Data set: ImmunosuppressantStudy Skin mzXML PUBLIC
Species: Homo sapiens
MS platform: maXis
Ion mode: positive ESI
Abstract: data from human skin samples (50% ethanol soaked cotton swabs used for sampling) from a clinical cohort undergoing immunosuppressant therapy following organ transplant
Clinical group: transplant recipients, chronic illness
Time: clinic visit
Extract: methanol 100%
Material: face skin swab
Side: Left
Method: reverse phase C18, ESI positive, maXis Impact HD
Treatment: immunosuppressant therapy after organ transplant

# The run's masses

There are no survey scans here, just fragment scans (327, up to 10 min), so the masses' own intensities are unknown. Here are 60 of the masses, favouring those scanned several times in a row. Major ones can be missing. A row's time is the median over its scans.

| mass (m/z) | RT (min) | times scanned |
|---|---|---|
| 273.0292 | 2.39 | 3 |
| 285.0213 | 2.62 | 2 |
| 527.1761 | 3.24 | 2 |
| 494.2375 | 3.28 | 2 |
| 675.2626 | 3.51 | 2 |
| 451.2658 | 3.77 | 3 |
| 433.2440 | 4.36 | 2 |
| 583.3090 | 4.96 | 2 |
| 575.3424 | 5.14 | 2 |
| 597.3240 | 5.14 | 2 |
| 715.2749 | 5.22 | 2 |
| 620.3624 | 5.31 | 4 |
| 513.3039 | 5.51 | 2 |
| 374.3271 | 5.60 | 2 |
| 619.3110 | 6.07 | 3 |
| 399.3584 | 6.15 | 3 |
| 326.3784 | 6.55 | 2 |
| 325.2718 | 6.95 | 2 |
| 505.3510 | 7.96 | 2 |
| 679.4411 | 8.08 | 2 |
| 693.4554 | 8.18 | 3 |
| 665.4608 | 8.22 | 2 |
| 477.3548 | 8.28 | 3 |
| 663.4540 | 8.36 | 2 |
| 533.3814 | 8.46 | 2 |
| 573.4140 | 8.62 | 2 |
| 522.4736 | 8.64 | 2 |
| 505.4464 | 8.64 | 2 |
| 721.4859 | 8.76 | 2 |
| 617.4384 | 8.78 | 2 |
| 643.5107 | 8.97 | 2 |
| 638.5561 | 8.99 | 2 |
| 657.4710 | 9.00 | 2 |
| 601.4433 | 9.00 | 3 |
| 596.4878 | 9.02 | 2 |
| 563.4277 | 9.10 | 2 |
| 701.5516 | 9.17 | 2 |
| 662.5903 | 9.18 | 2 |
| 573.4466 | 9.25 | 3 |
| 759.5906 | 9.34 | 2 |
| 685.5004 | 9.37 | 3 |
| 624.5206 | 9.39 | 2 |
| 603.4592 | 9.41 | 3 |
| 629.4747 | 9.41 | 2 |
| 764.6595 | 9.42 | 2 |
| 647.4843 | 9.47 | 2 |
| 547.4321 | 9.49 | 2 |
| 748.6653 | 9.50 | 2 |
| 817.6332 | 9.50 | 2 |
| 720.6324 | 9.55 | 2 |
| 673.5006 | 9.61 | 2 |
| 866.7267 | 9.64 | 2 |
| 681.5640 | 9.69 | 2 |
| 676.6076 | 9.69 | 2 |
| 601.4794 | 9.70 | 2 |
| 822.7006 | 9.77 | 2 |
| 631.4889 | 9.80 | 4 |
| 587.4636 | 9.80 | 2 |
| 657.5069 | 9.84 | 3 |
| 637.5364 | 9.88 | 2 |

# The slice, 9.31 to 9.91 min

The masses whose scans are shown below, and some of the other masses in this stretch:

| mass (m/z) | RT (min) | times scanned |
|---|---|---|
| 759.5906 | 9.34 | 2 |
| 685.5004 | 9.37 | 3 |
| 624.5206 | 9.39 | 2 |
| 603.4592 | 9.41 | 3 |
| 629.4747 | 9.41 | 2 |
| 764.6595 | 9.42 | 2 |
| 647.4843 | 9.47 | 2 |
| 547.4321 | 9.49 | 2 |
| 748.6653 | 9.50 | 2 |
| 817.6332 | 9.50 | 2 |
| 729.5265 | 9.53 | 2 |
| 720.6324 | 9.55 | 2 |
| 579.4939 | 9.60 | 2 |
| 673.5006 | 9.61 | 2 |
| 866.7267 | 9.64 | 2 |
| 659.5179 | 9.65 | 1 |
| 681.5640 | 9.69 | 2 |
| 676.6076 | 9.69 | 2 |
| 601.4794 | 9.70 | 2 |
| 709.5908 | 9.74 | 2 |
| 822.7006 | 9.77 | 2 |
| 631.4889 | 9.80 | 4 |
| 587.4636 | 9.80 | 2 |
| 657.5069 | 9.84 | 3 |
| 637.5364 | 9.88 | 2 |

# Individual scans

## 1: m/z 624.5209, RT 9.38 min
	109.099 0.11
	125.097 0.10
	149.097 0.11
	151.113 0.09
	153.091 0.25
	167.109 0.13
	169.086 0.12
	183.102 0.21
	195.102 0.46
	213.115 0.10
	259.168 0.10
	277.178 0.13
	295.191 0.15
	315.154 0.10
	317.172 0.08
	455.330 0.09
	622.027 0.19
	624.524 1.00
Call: Best ion formula, uncertain: C37H70NO6+. This scan alone may not settle the call. (p = 0.72).
Assigned peaks:
624.524 precursor
295.191 C17H27O4+
277.178 C17H25O3+
259.168 C17H23O2+
213.115 C14H15NO+•
195.102 C11H15O3+
183.102 C10H15O3+
169.086 C9H13O3+
153.091 C9H13O2+
149.097 C10H13O+

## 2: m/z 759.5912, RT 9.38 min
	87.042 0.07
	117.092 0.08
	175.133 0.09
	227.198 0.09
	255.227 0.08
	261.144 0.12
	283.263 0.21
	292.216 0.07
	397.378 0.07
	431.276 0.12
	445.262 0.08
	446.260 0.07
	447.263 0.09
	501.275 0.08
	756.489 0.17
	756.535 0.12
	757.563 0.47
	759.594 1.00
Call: Low-mass fragments fit 117.092 C6H13O2+.

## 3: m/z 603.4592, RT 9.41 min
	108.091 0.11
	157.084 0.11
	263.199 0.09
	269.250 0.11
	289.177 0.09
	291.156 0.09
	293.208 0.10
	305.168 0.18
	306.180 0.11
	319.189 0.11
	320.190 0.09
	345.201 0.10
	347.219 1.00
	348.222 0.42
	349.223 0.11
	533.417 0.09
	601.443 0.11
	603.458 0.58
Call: Best ion formula, uncertain: C35H64NaO6+. (p = 0.56).
Assigned peaks:
603.458 precursor
347.219 C19H32NaO4+
293.208 C16H30NaO3+
291.156 C15H24NaO4+
289.177 C16H26NaO3+
157.084 C6H14NaO3+

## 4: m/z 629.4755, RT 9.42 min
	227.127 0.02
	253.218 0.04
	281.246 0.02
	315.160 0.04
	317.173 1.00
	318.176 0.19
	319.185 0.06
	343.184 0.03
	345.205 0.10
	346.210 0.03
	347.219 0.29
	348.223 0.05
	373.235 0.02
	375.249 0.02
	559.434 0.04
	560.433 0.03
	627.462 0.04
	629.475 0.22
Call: Best ion formula, uncertain: C37H66NaO6+. Another ion of the same compound would help confirm this. (p = 0.69).
Assigned peaks:
629.475 precursor
347.219 C19H32NaO4+

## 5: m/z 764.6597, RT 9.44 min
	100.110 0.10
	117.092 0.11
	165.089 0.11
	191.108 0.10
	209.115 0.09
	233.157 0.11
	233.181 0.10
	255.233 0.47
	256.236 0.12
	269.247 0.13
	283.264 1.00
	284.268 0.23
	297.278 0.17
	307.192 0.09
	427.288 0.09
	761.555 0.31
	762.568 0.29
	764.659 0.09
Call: Low-mass fragments fit 117.092 C6H13O2+.

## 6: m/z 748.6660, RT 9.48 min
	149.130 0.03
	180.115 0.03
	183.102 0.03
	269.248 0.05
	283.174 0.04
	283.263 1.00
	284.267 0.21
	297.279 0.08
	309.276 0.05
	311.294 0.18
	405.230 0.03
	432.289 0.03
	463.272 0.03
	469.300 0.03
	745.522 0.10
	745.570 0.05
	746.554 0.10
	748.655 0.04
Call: Tentative formulas, best first: C43H90NO8+ 0.39.

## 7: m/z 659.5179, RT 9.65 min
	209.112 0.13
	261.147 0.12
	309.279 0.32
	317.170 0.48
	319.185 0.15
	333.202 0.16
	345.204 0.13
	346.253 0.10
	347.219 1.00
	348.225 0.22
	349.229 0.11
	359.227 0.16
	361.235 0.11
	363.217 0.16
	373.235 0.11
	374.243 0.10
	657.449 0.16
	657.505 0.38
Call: Not annotated.

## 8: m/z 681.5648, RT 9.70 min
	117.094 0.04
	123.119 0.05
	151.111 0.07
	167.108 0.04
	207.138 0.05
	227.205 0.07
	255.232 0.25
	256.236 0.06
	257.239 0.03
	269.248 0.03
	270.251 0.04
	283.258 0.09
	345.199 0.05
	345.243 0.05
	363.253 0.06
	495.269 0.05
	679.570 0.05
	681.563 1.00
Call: Low-mass fragments fit 167.108 C10H15O2+.

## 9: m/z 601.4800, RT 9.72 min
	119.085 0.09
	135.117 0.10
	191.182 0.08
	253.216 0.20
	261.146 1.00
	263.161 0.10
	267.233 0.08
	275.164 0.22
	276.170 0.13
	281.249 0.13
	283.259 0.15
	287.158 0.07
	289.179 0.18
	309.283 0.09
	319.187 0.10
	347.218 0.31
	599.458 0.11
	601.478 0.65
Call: Low-mass fragments fit 135.117 C10H15+, 119.085 C9H11+.

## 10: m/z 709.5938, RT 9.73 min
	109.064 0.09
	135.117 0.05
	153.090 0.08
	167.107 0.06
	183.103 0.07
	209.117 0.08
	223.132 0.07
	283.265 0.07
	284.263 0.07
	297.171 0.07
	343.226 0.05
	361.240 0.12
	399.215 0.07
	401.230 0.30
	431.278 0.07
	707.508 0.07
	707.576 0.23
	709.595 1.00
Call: Low-mass fragments fit 135.117 C10H15+.

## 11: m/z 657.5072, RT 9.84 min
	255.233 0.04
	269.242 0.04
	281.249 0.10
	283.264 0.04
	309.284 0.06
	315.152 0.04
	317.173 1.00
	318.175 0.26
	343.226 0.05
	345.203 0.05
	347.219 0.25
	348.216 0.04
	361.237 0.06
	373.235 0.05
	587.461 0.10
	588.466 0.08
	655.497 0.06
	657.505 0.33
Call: Best ion formula, uncertain: C36H74KO7+. Another ion of the same compound would help confirm this. (p = 0.60).
Assigned peaks:
657.505 precursor
373.235 C18H38KO5+
345.203 C16H34KO5+
283.264 C18H35O2+
281.249 C18H33O2+

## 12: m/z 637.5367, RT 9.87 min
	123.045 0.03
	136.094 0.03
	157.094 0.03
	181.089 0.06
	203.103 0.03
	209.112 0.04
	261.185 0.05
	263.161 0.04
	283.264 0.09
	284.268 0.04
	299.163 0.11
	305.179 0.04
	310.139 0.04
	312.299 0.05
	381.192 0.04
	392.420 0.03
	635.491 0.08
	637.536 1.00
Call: Best ion formula, uncertain: C39H73O6+. This scan alone may not settle the call.

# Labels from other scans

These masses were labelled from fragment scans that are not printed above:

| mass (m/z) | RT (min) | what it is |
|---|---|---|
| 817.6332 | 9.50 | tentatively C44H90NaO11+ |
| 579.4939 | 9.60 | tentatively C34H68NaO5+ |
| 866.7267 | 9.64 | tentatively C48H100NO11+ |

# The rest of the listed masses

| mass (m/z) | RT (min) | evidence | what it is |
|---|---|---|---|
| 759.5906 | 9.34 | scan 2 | unlabelled |
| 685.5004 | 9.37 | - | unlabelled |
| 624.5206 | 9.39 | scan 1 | tentatively C37H70NO6+ |
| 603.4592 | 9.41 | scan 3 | tentatively C35H64NaO6+ |
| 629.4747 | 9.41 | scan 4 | tentatively C37H66NaO6+ |
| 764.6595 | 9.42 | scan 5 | unlabelled |
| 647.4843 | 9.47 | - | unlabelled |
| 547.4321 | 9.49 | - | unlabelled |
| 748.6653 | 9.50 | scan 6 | unlabelled |
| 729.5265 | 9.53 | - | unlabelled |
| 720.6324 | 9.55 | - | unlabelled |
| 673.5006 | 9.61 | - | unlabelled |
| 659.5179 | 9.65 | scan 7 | unlabelled |
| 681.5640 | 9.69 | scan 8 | unlabelled |
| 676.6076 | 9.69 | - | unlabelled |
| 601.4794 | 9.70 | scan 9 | unlabelled |
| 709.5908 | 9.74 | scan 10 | unlabelled |
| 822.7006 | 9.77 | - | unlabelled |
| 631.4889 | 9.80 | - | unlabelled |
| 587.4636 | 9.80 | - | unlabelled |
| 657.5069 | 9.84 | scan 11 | tentatively C36H74KO7+ |
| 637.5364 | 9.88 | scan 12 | tentatively C39H73O6+ |